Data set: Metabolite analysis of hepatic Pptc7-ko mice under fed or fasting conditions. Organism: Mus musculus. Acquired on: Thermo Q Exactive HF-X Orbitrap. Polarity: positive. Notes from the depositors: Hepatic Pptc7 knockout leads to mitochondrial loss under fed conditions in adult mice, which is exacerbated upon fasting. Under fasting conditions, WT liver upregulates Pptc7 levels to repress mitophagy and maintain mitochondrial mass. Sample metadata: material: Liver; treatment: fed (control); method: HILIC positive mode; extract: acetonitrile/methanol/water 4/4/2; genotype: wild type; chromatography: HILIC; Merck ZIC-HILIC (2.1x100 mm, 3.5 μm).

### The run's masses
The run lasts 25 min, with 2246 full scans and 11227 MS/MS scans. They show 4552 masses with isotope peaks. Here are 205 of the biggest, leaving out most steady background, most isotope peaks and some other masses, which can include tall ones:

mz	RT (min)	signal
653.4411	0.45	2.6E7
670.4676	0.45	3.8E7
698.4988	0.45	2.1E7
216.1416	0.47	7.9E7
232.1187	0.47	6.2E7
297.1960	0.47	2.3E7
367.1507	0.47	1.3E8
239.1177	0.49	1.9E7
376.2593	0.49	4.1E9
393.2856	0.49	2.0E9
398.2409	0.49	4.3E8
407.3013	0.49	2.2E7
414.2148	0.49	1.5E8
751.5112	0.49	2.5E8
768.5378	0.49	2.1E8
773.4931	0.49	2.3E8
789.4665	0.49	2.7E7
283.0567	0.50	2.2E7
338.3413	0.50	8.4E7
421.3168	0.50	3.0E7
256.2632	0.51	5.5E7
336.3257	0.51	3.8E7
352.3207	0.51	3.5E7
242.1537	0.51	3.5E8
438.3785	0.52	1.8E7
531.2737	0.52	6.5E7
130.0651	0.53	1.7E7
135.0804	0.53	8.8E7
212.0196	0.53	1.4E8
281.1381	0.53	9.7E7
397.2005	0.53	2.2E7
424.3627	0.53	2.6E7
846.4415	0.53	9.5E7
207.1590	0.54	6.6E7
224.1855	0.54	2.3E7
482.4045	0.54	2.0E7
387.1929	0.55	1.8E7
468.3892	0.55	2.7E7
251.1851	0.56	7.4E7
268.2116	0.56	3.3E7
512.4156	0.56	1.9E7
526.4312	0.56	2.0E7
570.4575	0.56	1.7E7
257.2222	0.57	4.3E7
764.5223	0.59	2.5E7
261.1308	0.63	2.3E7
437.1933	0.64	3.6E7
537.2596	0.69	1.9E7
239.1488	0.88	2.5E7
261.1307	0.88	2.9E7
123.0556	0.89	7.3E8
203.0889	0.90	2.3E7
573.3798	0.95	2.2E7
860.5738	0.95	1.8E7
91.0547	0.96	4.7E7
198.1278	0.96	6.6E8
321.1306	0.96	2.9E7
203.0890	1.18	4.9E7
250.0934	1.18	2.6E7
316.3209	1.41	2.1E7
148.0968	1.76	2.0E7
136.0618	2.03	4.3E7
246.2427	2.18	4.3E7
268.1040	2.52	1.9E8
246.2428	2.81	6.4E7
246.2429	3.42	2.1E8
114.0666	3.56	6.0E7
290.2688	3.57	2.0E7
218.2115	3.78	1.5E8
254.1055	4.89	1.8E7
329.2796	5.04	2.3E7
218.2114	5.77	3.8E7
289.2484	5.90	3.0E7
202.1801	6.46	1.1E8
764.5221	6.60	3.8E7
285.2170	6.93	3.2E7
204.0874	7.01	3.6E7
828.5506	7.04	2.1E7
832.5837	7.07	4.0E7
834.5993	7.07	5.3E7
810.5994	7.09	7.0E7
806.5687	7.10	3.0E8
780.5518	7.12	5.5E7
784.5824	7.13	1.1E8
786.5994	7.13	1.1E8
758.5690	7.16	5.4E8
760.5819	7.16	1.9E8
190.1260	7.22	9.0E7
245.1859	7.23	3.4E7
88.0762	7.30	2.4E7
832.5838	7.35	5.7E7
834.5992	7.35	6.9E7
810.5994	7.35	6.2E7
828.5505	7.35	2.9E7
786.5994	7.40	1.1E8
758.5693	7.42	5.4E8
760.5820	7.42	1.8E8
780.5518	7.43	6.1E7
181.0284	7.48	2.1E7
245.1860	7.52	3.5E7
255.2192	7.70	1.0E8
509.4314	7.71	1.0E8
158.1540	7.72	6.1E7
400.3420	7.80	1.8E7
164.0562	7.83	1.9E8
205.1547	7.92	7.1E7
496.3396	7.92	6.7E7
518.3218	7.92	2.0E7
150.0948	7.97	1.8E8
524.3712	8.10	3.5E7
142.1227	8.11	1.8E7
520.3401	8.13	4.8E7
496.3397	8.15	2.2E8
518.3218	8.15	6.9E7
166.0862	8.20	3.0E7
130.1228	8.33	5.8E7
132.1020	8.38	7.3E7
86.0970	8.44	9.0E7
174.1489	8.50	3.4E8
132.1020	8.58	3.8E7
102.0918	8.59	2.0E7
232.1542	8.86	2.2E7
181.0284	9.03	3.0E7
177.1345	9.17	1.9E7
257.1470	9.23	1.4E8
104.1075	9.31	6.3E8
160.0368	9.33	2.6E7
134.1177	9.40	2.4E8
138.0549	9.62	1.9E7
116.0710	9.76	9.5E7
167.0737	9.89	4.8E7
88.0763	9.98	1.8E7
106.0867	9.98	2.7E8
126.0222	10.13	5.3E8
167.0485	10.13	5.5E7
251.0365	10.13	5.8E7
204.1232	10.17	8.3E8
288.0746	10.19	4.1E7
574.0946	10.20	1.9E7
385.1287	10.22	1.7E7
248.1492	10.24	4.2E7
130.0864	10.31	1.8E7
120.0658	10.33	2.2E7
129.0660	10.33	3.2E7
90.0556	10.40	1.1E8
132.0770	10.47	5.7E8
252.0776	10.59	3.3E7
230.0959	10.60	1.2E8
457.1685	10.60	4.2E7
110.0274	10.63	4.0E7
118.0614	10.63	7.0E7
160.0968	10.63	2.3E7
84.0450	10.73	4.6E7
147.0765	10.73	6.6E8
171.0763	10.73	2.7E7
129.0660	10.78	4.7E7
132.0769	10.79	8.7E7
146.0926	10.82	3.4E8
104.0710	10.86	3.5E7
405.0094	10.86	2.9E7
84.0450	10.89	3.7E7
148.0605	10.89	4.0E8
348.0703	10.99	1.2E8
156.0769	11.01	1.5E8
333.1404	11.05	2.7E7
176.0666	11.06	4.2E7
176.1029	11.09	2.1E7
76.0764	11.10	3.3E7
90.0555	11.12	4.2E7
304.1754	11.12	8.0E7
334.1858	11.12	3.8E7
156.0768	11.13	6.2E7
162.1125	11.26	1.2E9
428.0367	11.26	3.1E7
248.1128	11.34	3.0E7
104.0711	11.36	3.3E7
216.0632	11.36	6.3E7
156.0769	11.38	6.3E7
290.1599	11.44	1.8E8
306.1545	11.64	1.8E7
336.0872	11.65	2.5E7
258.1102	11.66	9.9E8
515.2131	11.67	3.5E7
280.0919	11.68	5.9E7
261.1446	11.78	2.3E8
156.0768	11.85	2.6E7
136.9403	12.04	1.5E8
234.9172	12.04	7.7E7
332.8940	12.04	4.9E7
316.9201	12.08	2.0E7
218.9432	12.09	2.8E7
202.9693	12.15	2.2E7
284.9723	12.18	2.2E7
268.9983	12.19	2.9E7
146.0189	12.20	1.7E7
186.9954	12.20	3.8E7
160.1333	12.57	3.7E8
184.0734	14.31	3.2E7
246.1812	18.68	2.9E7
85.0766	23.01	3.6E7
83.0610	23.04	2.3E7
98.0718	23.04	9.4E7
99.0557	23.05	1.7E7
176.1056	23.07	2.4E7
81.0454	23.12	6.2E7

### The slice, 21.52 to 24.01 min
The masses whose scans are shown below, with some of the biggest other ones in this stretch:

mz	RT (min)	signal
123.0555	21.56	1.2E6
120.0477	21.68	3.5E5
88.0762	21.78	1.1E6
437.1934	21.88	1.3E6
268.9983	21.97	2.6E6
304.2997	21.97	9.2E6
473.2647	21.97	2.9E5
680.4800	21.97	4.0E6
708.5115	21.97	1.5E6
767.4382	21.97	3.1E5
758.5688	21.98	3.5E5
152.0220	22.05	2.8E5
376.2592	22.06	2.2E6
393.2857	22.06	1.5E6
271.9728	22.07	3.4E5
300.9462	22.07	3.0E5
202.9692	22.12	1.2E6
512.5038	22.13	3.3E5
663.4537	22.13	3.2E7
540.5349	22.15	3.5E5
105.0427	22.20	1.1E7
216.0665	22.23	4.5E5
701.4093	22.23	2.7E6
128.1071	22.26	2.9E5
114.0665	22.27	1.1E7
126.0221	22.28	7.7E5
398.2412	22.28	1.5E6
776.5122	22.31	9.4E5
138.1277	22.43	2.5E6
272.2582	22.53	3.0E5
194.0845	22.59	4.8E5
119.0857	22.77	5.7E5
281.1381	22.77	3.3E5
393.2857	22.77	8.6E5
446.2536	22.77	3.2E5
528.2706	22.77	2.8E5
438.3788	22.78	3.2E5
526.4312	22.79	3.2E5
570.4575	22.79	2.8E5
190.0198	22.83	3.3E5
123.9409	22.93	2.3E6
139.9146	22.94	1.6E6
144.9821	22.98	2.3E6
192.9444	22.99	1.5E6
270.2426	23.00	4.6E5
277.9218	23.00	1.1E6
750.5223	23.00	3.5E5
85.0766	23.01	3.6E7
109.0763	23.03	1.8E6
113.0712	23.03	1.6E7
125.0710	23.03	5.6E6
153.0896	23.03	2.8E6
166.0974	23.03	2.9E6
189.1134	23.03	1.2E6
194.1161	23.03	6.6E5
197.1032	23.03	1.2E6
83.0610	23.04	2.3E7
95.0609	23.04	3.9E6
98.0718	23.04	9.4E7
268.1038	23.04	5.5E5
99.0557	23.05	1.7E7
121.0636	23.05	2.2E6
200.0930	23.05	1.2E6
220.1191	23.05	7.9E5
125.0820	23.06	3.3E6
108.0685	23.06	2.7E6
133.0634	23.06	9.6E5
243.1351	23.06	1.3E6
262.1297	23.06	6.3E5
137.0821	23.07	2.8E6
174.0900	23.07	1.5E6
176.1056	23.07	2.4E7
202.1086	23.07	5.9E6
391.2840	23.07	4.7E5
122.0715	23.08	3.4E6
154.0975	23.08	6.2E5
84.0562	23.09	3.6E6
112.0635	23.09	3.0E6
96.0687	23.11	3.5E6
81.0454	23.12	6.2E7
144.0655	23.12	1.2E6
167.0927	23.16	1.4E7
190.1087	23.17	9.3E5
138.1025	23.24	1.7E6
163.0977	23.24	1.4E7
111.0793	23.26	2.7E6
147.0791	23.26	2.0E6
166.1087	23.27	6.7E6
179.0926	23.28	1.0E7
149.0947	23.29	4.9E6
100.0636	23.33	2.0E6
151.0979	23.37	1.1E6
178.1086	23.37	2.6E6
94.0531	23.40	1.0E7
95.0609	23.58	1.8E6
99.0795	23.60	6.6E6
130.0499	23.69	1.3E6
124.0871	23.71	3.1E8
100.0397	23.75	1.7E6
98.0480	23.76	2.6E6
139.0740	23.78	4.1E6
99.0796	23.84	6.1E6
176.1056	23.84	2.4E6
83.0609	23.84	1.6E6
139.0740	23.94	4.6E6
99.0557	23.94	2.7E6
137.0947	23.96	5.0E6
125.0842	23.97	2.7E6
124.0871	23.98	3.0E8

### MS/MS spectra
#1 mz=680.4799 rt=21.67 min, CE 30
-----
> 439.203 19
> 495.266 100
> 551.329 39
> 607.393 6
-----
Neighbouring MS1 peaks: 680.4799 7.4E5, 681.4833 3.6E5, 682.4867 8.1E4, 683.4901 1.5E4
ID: Tentatively Tris(2,4-di-tert-butylphenyl)phosphate, CC(C)(C)c1ccc(OP(=O)(Oc2ccc(C(C)(C)C)cc2C(C)(C)C)Oc2ccc(C(C)(C)C)cc2C(C)(C)C)c(C(C)(C)C)c1 or a related isomer (C42H63O4P, [M+NH4]+). Likely class: Organic phosphoric acids and derivatives.
Structure candidates for C42H63O4P [M+NH4]+, most likely first:
Tris(2,4-di-tert-butylphenyl)phosphate, CC(C)(C)c1ccc(OP(=O)(Oc2ccc(C(C)(C)C)cc2C(C)(C)C)Oc2ccc(C(C)(C)C)cc2C(C)(C)C)c(C(C)(C)C)c1 (0.31)
something else (0.69)
Fragment ions:
439.203 C26H32O4P+
495.266 C30H40O4P+ loss of C12H27N
551.329 C34H48O4P+ loss of C8H19N
607.393 C38H56O4P+ loss of C4H11N

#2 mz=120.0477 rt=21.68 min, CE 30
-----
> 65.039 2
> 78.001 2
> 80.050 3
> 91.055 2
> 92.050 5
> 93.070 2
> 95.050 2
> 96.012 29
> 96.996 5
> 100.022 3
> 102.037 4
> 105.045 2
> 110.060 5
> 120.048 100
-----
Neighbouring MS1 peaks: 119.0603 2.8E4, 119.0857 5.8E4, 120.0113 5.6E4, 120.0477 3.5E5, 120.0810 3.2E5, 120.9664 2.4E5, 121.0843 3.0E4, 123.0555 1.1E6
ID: No formula scored well. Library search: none. The spectrum may be mixed.

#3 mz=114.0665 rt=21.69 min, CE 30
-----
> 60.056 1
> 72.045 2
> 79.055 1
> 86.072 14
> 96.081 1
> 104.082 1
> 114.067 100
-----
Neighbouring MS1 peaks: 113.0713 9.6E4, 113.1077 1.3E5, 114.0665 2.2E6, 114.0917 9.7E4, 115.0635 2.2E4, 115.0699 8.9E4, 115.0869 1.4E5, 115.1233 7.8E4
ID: Tentatively Creatinine, CN1CC(=O)NC1=N or a related isomer (C4H7N3O, [M+H]+).
Structure candidates, most likely first:
Creatinine, CN1CC(=O)NC1=N as [M+H]+ (0.38)
Creatine, CN(CC(=O)O)C(=N)N as [M+H-H2O]+ (0.07)
something else (0.55)
Fragment ions:
72.045 C3H6NO+ loss of CH2N2
86.072 C3H8N3+ loss of CO
114.067 C4H8N3O+ (precursor)

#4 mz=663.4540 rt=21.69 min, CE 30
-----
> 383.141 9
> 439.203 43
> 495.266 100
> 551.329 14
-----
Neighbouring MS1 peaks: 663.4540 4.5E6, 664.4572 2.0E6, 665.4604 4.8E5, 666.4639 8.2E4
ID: [M+H]+ of C42H63O4P; probably Tris(2,4-di-tert-butylphenyl)phosphate, CC(C)(C)c1ccc(OP(=O)(Oc2ccc(C(C)(C)C)cc2C(C)(C)C)Oc2ccc(C(C)(C)C)cc2C(C)(C)C)c(C(C)(C)C)c1 or a near isomer.
Structure candidates for C42H63O4P [M+H]+, most likely first:
Tris(2,4-di-tert-butylphenyl)phosphate, CC(C)(C)c1ccc(OP(=O)(Oc2ccc(C(C)(C)C)cc2C(C)(C)C)Oc2ccc(C(C)(C)C)cc2C(C)(C)C)c(C(C)(C)C)c1 (0.43)
tris(3,5-ditert-butylphenyl) phosphate, CC(C)(C)c1cc(OP(=O)(Oc2cc(C(C)(C)C)cc(C(C)(C)C)c2)Oc2cc(C(C)(C)C)cc(C(C)(C)C)c2)cc(C(C)(C)C)c1 (0.03)
something else (0.54)
Fragment ions:
383.141 C22H24O4P+
439.203 C26H32O4P+
495.266 C30H40O4P+ loss of C12H24
551.329 C34H48O4P+ loss of C8H16

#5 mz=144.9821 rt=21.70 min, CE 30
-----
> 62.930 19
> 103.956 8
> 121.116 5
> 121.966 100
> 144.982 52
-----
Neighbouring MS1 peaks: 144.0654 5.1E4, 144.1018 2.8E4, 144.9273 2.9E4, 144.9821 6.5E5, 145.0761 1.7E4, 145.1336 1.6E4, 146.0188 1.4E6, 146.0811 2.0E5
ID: Reads as inorganic or metal-containing ion.

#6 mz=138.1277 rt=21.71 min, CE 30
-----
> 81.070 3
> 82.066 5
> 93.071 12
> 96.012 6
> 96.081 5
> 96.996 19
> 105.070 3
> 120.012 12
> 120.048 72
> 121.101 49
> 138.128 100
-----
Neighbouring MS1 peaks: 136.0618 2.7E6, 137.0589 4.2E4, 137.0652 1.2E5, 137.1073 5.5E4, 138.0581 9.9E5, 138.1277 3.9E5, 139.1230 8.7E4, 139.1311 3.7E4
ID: Ion formula C9H16N+; adduct and structure open. The spectrum may be mixed.

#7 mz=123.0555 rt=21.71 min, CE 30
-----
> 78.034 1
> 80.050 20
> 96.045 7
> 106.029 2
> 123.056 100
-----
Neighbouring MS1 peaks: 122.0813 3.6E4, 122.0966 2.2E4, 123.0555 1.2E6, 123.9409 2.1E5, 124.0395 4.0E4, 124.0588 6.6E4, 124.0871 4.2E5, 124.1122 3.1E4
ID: Tentatively Nicotinamide, NC(=O)c1cccnc1 (C6H6N2O, [M+H]+).
Structure candidates for C6H6N2O [M+H]+, most likely first:
Nicotinamide, NC(=O)c1cccnc1 (0.65)
something else (0.35)
Fragment ions:
78.034 C5H4N+ loss of CH3NO
80.050 C5H6N+ loss of HNCO
96.045 C5H6NO+ loss of HCN
106.029 C6H4NO+ loss of NH3
123.056 C6H7N2O+ (precursor)

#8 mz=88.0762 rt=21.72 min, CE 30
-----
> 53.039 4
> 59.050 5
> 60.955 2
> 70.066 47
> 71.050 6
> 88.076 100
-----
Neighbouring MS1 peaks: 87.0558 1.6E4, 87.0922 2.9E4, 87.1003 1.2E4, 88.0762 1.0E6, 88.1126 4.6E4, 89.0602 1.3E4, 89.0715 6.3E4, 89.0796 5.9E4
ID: Likely formula C4H9NO ([M+H]+, ion C4H10NO+).
Structure candidates for C4H9NO [M+H]+, most likely first:
3-aminobut-3-en-2-ol, C=C(N)C(C)O (0.12)
1-aminobut-3-en-1-ol, C=CCC(N)O (0.04)
2-methylazetidin-2-ol, CC1(O)CCN1 (0.04)
something else (0.80)
Fragment ions:
53.039 C4H5+ loss of H2O + NH3
59.050 C3H7O+ loss of CH3N
70.066 C4H8N+ loss of H2O
71.050 C4H7O+ loss of NH3
88.076 C4H10NO+ (precursor)

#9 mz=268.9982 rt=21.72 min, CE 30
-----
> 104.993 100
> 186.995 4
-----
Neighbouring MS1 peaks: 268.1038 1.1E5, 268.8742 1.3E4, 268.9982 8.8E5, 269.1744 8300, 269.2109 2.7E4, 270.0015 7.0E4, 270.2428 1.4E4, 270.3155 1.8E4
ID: Reads as salt cluster ion (C6H9O6Na4+).

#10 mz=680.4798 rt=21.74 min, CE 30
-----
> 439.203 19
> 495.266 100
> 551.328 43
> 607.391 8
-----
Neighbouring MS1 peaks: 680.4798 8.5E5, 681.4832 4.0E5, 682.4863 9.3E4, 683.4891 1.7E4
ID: Tentatively Tris(2,4-di-tert-butylphenyl)phosphate, CC(C)(C)c1ccc(OP(=O)(Oc2ccc(C(C)(C)C)cc2C(C)(C)C)Oc2ccc(C(C)(C)C)cc2C(C)(C)C)c(C(C)(C)C)c1 or a related isomer (C42H63O4P, [M+NH4]+).
Structure candidates for C42H63O4P [M+NH4]+, most likely first:
Tris(2,4-di-tert-butylphenyl)phosphate, CC(C)(C)c1ccc(OP(=O)(Oc2ccc(C(C)(C)C)cc2C(C)(C)C)Oc2ccc(C(C)(C)C)cc2C(C)(C)C)c(C(C)(C)C)c1 (0.30)
tris(3,5-ditert-butylphenyl) phosphate, CC(C)(C)c1cc(OP(=O)(Oc2cc(C(C)(C)C)cc(C(C)(C)C)c2)Oc2cc(C(C)(C)C)cc(C(C)(C)C)c2)cc(C(C)(C)C)c1 (0.03)
something else (0.67)
Fragment ions:
439.203 C26H32O4P+
495.266 C30H40O4P+ loss of C12H27N
551.328 C34H48O4P+ loss of C8H19N
607.391 C38H56O4P+ loss of C4H11N

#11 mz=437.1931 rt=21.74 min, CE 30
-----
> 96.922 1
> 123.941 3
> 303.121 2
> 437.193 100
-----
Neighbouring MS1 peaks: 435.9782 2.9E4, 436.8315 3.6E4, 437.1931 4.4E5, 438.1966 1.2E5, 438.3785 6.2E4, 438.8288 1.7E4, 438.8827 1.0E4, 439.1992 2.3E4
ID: Tentative composition C24H30NaO6+. A better scan would help confirm this.

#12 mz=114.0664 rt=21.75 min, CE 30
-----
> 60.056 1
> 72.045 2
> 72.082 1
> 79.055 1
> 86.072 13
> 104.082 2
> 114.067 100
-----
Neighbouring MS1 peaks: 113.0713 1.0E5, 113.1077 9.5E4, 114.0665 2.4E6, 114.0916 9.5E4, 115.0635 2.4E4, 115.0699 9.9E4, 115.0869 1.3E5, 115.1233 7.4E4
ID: Tentatively Creatinine, CN1CC(=O)NC1=N or a related isomer (C4H7N3O, [M+H]+).
Structure candidates, most likely first:
Creatinine, CN1CC(=O)NC1=N as [M+H]+ (0.38)
Creatine, CN(CC(=O)O)C(=N)N as [M+H-H2O]+ (0.07)
something else (0.55)
Fragment ions:
72.045 C3H6NO+ loss of CH2N2
86.072 C3H8N3+ loss of CO
114.067 C4H8N3O+ (precursor)

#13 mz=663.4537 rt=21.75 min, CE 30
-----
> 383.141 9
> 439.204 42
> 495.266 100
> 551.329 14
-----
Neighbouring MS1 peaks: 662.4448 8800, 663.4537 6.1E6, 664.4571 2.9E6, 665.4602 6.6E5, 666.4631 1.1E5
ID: [M+H]+ of C42H63O4P; probably Tris(2,4-di-tert-butylphenyl)phosphate, CC(C)(C)c1ccc(OP(=O)(Oc2ccc(C(C)(C)C)cc2C(C)(C)C)Oc2ccc(C(C)(C)C)cc2C(C)(C)C)c(C(C)(C)C)c1 or a near isomer. Likely class: Organic phosphoric acids and derivatives.
Structure candidates for C42H63O4P [M+H]+, most likely first:
Tris(2,4-di-tert-butylphenyl)phosphate, CC(C)(C)c1ccc(OP(=O)(Oc2ccc(C(C)(C)C)cc2C(C)(C)C)Oc2ccc(C(C)(C)C)cc2C(C)(C)C)c(C(C)(C)C)c1 (0.43)
tris(3,5-ditert-butylphenyl) phosphate, CC(C)(C)c1cc(OP(=O)(Oc2cc(C(C)(C)C)cc(C(C)(C)C)c2)Oc2cc(C(C)(C)C)cc(C(C)(C)C)c2)cc(C(C)(C)C)c1 (0.03)
something else (0.54)
Fragment ions:
383.141 C22H24O4P+
439.204 C26H32O4P+
495.266 C30H40O4P+ loss of C12H24
551.329 C34H48O4P+ loss of C8H16

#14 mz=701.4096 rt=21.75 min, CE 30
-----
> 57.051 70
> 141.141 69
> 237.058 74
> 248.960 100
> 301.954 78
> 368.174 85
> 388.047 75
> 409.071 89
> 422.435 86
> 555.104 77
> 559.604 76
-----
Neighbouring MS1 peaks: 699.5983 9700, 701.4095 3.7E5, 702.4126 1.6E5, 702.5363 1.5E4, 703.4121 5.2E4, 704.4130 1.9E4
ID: Ion formula C42H63KO4P+; adduct and structure open. Another ion of the same compound would help confirm this.

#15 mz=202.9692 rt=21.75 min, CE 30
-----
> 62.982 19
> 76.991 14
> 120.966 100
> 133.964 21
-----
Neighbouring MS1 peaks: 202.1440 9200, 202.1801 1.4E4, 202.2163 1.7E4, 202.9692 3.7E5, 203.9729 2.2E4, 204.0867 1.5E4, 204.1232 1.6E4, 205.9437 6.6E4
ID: Reads as inorganic or metal-containing ion.

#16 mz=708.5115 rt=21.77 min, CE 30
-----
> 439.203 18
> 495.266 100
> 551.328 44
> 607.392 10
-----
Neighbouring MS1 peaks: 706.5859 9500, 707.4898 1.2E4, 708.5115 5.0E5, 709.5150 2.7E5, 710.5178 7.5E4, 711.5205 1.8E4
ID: Candidate ion formulas, none certain: C44H71NO4P+ 0.22. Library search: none.

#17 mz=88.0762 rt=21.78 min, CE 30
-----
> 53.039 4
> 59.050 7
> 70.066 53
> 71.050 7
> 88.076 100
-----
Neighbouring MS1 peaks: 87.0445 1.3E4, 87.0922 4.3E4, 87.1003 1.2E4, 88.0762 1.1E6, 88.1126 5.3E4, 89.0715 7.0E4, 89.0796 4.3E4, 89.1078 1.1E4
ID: Likely formula C4H9NO ([M+H]+, ion C4H10NO+).
Structure candidates for C4H9NO [M+H]+, most likely first:
3-aminobut-3-en-2-ol, C=C(N)C(C)O (0.12)
1-aminobut-3-en-1-ol, C=CCC(N)O (0.04)
2-methylazetidin-2-ol, CC1(O)CCN1 (0.04)
something else (0.80)
Fragment ions:
53.039 C4H5+ loss of H2O + NH3
59.050 C3H7O+ loss of CH3N
70.066 C4H8N+ loss of H2O
71.050 C4H7O+ loss of NH3
88.076 C4H10NO+ (precursor)

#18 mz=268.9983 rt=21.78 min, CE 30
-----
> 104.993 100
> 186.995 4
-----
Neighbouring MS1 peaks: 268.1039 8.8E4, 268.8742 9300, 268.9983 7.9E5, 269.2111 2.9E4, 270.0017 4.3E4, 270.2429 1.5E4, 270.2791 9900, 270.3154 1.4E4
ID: Reads as salt cluster ion (C6H9O6Na4+).

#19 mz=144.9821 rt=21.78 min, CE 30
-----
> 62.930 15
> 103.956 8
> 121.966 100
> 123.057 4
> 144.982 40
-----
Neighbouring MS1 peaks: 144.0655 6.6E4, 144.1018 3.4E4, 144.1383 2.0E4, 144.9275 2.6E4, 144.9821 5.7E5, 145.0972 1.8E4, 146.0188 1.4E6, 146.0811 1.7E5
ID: Reads as inorganic or metal-containing ion.

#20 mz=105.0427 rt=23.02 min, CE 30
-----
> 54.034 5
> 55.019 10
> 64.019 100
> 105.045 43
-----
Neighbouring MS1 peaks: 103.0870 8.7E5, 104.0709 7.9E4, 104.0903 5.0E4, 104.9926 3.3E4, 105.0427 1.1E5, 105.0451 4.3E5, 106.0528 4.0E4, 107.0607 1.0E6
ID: Ion formula C6H5N2+; adduct and structure open.
Fragment ions:
64.019 C4H2N+ loss of C2H3N
105.045 C6H5N2+ (precursor)

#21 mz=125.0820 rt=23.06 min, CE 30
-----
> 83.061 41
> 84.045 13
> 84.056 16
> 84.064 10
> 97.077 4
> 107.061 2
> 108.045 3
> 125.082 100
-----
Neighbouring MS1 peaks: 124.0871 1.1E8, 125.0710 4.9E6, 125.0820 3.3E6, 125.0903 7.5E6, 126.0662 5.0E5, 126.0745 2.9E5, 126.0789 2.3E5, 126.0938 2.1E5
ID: Small ions: 97.077 C5H9N2+, 84.056 C3H6N3+, 83.061 C4H7N2+. No formula scored well. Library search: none. The spectrum may be mixed.

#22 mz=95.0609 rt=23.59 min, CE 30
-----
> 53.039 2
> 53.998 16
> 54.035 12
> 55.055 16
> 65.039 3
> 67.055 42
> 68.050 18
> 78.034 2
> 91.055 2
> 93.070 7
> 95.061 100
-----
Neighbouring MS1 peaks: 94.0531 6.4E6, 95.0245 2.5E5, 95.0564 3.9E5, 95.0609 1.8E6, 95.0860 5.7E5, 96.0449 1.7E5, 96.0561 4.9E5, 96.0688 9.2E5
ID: Losses from the precursor: HCN to 68.050. Small ions: 78.034 C5H4N+, 65.039 C5H5+. No formula scored well. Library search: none.

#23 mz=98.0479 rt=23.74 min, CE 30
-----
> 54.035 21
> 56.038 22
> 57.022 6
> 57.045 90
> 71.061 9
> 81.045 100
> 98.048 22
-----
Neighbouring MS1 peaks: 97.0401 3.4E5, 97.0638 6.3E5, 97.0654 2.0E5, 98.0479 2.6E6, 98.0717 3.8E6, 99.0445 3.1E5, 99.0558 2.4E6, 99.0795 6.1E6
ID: Small ions: 81.045 C4H5N2+. No formula scored well. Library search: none. The spectrum may be mixed.

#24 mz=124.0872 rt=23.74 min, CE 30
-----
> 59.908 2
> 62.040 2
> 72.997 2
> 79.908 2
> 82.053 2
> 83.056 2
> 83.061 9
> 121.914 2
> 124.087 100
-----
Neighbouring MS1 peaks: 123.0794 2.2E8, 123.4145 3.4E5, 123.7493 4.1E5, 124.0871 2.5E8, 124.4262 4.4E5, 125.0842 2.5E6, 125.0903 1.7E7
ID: Tentative composition C6H10N3+. A better scan would help confirm this.
Fragment ions:
83.061 C4H7N2+ loss of C2H3N
124.087 C6H10N3+ (precursor)

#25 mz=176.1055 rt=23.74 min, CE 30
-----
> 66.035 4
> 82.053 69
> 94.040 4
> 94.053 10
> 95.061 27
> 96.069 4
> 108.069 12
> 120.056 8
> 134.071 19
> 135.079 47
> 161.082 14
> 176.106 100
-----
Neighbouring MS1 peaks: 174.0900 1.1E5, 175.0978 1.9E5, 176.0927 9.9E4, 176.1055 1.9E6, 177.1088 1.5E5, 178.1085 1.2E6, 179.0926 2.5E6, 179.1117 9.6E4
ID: Small ions: 161.082 C8H9N4+, 134.071 C7H8N3+, 120.056 C6H6N3+. No formula scored well. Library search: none.

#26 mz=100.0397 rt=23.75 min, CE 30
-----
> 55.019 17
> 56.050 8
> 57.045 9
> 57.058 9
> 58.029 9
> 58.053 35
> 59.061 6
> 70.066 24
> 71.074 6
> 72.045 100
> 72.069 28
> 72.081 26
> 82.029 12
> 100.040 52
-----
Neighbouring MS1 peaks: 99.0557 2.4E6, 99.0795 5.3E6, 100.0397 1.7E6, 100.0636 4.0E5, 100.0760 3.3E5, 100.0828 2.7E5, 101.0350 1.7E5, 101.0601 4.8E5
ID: Tentative composition C4H6NO2+.
Structure candidates for C4H5NO2 [M+H]+, most likely first:
Succinimide, O=C1CCC(=O)N1 (0.16)
something else (0.84)
Fragment ions:
55.019 C3H3O+ loss of CH3NO
56.050 C3H6N+ loss of CO2
58.029 C2H4NO+ loss of C2H2O
72.045 C3H6NO+ loss of CO
82.029 C4H4NO+ loss of H2O
100.040 C4H6NO2+ (precursor)

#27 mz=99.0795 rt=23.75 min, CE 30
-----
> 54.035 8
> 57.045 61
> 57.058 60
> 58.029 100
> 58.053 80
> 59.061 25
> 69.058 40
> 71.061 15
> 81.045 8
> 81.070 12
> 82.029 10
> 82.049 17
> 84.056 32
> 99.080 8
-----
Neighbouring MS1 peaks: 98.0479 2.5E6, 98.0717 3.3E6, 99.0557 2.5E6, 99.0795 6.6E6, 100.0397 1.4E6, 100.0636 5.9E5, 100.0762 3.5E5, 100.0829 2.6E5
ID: Small ions: 84.056 C3H6N3+, 81.070 C6H9+, 71.061 C3H7N2+. No formula scored well. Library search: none.

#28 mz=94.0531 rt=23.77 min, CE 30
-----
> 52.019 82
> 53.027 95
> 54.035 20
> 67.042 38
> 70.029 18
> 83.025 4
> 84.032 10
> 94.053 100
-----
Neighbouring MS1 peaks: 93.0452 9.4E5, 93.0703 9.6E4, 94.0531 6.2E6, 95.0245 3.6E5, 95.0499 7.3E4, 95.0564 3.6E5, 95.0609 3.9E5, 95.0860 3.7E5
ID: Losses from the precursor: HCN to 67.042. No formula scored well. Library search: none.

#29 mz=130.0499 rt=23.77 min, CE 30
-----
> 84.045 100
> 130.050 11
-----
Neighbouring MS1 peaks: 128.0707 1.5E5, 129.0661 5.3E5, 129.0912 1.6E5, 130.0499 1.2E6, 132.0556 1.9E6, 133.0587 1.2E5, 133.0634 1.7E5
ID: Likely formula C5H7NO3 ([M+H]+, ion C5H8NO3+).
Structure candidates for C5H7NO3 [M+H]+, most likely first:
Pyroglutamic acid, O=C1CCC(C(=O)O)N1 (0.27)
2-methylidene-1,3-oxazolidine-4-carboxylic acid, C=C1NC(C(=O)O)CO1 (0.06)
4-hydroxy-2,3-dihydro-1H-pyrrole-2-carboxylic acid, O=C(O)C1CC(O)=CN1 (0.05)
6-oxa-1-azabicyclo[3.1.0]hexane-2-carboxylic acid, O=C(O)C1CCC2ON21 (0.05)
something else (0.57)
Fragment ions:
84.045 C4H6NO+ loss of CH2O2
130.050 C5H8NO3+ (precursor)

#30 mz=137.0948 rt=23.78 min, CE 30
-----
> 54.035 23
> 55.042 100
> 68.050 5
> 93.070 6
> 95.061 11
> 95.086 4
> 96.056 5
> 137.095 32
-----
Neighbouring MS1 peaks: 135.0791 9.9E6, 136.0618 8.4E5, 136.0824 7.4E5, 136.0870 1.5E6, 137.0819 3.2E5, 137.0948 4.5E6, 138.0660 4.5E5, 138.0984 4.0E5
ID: Small ions: 96.056 C4H6N3+, 95.061 C5H7N2+, 93.070 C7H9+. No formula scored well. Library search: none.

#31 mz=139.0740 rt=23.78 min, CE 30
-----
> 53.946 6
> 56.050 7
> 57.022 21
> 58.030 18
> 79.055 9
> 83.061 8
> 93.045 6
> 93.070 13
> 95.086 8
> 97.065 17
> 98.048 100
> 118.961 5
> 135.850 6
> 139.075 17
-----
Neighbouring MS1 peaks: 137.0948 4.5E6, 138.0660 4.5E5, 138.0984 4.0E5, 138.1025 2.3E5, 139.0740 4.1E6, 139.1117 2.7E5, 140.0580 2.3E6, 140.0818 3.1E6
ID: Small ions: 97.065 C6H9O+, 93.070 C7H9+, 93.045 C5H5N2+, 83.061 C4H7N2+. No formula scored well. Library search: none.

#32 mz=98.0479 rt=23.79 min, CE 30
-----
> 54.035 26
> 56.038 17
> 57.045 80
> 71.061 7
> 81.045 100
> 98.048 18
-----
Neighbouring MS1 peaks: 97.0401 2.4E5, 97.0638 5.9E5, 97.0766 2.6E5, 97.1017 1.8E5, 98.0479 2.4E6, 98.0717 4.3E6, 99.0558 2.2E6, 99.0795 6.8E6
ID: Small ions: 81.045 C4H5N2+. No formula scored well. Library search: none. The spectrum may be mixed.

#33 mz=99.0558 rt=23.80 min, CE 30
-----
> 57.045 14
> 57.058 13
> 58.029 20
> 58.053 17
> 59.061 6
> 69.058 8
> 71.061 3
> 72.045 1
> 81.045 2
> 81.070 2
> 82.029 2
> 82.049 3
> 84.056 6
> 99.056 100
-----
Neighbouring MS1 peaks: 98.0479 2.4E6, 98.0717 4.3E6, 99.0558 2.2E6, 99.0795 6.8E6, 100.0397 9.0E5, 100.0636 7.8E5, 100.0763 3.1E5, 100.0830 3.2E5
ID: Losses from the precursor: C2H2O to 57.045. Small ions: 82.029 C4H4NO+, 81.045 C4H5N2+, 72.045 C3H6NO+, 71.061 C3H7N2+. No formula scored well. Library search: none. The spectrum may be mixed.

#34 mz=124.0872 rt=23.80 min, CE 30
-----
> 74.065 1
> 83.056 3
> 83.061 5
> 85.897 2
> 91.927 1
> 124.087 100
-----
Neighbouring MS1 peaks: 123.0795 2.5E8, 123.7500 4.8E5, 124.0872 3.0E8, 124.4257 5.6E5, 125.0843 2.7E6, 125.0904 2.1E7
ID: Tentative composition C6H10N3+. A better scan would help confirm this.

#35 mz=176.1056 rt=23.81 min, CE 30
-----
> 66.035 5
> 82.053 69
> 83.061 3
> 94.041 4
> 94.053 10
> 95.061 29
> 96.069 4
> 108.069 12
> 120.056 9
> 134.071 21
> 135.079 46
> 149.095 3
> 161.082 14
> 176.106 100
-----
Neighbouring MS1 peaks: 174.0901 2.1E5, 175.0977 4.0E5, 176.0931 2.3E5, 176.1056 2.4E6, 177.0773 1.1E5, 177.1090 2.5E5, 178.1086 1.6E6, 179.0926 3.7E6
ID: Small ions: 161.082 C8H9N4+, 134.071 C7H8N3+, 120.056 C6H6N3+. No formula scored well. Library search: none.

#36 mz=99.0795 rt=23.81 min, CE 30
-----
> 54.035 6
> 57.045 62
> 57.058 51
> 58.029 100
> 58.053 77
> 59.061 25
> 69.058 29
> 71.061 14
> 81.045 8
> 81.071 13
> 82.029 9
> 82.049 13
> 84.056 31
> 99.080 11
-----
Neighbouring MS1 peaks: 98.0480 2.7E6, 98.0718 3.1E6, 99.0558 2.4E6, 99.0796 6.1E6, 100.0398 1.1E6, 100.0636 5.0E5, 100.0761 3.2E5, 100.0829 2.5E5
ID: Small ions: 84.056 C3H6N3+, 81.071 C6H9+, 71.061 C3H7N2+. No formula scored well. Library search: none.

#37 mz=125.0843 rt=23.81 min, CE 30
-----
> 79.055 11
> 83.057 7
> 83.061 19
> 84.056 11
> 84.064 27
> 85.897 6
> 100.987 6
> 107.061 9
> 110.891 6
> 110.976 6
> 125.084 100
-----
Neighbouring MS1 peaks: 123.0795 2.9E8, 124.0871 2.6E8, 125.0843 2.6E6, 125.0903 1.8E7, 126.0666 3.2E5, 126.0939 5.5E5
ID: Small ions: 84.056 C3H6N3+, 83.061 C4H7N2+, 79.055 C6H7+. No formula scored well. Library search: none. The spectrum may be mixed.

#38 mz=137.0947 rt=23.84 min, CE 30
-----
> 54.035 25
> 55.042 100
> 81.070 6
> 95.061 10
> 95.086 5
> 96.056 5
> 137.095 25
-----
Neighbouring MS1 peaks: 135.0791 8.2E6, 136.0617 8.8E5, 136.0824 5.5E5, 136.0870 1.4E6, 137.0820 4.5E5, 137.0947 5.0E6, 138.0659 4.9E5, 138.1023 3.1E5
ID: Small ions: 96.056 C4H6N3+, 95.061 C5H7N2+, 81.070 C6H9+. No formula scored well. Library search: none.

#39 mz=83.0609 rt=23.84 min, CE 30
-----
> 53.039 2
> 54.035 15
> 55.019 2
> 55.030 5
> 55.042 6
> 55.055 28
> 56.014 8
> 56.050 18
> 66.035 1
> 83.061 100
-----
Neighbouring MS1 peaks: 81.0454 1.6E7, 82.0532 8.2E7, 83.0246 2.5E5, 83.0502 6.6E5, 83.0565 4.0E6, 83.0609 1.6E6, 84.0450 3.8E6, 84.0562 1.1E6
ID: Tentative composition C4H7N2+. The spectrum may be mixed.
Structure candidates for C4H6N2 [M+H]+, most likely first:
Fomepizole, Cc1cn[nH]c1 (0.31)
propanimidoyl cyanide, CCC(=N)C#N (0.07)
4-methylimidazole, Cc1cnc[nH]1 (0.06)
2-Methylimidazole, Cc1ncc[nH]1 (0.05)
something else (0.51)
Fragment ions:
54.035 C3H4N+ loss of CH3N
55.030 C2H3N2+ loss of C2H4
56.050 C3H6N+ loss of HCN
66.035 C4H4N+ loss of NH3
83.061 C4H7N2+ (precursor)

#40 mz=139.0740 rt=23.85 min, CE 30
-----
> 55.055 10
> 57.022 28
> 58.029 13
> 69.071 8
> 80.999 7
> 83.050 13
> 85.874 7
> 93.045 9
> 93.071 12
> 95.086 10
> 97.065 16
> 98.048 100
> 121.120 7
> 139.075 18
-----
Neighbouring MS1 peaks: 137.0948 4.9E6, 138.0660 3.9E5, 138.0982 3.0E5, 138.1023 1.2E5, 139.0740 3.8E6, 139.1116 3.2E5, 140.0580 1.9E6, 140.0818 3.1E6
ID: Small ions: 97.065 C6H9O+, 95.086 C7H11+, 93.071 C7H9+, 93.045 C5H5N2+, 83.050 C5H7O+. No formula scored well. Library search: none.

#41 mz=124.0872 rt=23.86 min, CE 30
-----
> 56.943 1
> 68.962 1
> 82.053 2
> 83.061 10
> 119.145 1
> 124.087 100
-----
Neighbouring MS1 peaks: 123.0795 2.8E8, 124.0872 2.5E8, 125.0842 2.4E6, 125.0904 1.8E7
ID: Tentative composition C6H10N3+.
Fragment ions:
83.061 C4H7N2+ loss of C2H3N
124.087 C6H10N3+ (precursor)

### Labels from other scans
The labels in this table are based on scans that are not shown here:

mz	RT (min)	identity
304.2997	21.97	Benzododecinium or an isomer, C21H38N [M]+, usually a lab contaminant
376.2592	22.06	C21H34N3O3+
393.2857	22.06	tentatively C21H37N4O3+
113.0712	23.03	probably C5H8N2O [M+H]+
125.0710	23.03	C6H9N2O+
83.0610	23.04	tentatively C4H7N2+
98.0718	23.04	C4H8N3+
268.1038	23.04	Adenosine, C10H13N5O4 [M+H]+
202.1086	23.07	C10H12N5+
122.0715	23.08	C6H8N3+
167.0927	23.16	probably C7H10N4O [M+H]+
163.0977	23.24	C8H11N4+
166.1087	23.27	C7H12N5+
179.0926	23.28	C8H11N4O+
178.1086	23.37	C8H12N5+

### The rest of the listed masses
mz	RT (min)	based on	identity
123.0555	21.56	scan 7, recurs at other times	tentatively Nicotinamide, C6H6N2O [M+H]+ (perhaps background, or a peak's tail)
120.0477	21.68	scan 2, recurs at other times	unknown (perhaps background, or a peak's tail)
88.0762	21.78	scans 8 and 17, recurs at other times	probably C4H9NO [M+H]+ (perhaps background, or a peak's tail)
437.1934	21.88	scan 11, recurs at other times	tentatively C24H30NaO6+ (perhaps background, or a peak's tail)
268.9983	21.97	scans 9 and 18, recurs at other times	probably a salt cluster ion (perhaps background, or a peak's tail)
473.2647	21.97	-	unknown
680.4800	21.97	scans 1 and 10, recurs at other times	tentatively Tris(2,4-di-tert-butylphenyl)phosphate or an isomer, C42H63O4P [M+NH4]+, usually a lab contaminant (perhaps background, or a peak's tail)
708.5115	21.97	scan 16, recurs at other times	unknown (perhaps background, or a peak's tail)
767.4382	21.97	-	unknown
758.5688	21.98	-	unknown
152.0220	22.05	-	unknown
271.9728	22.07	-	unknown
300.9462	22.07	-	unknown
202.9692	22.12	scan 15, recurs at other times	probably an inorganic or metal-containing ion (perhaps background, or a peak's tail)
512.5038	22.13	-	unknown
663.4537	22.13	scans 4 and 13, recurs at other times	likely Tris(2,4-di-tert-butylphenyl)phosphate or an isomer, C42H63O4P [M+H]+, usually a lab contaminant (perhaps background, or a peak's tail)
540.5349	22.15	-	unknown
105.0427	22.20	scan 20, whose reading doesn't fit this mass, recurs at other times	unknown (perhaps background, or a peak's tail)
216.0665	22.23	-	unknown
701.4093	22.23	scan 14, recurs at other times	probably C42H63KO4P+ (perhaps background, or a peak's tail)
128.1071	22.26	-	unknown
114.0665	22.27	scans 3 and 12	tentatively Creatinine or an isomer, C4H7N3O [M+H]+
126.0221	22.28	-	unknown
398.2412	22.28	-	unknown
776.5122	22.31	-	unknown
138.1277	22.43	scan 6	probably C9H16N+ (the spectrum may be mixed)
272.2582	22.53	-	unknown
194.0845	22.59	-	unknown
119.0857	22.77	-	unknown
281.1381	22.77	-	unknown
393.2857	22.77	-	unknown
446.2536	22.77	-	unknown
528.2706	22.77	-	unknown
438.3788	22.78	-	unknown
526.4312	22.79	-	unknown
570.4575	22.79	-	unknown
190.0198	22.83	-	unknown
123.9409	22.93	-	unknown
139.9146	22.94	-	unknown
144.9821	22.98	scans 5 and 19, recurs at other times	probably an inorganic or metal-containing ion (perhaps background, or a peak's tail)
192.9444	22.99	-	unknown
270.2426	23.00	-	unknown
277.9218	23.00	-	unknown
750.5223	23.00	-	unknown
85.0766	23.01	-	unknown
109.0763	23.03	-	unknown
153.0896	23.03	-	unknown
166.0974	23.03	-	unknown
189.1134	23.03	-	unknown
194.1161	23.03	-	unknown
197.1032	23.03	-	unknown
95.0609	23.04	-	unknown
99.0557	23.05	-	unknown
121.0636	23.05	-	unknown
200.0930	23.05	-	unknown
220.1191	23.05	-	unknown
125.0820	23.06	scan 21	unknown
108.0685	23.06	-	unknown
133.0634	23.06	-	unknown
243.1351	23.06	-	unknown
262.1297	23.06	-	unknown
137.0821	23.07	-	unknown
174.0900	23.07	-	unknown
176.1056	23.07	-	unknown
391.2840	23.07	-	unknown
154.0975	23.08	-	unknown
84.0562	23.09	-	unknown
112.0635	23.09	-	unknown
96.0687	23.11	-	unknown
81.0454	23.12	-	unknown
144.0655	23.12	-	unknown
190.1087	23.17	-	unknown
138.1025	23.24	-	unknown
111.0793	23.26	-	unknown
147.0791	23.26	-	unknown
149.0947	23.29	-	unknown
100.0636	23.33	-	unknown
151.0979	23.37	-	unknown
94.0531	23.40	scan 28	unknown
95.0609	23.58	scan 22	unknown
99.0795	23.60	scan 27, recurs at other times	unknown (perhaps background, or a peak's tail)
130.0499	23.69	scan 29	probably C5H7NO3 [M+H]+
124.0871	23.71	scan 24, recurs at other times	tentatively C6H10N3+ (perhaps background, or a peak's tail)
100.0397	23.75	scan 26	tentatively C4H6NO2+
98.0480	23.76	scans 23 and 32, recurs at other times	unknown (perhaps background, or a peak's tail)
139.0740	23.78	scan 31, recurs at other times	unknown (perhaps background, or a peak's tail)
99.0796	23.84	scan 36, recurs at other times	unknown (perhaps background, or a peak's tail)
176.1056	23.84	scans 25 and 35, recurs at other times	unknown (perhaps background, or a peak's tail)
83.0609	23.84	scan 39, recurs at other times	tentatively C4H7N2+ (the spectrum may be mixed) (perhaps background, or a peak's tail)
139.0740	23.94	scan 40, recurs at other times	unknown (perhaps background, or a peak's tail)
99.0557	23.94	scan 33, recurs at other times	unknown (perhaps background, or a peak's tail)
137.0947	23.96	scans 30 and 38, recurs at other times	unknown (perhaps background, or a peak's tail)
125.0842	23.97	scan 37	unknown
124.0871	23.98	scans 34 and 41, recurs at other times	tentatively C6H10N3+ (perhaps background, or a peak's tail)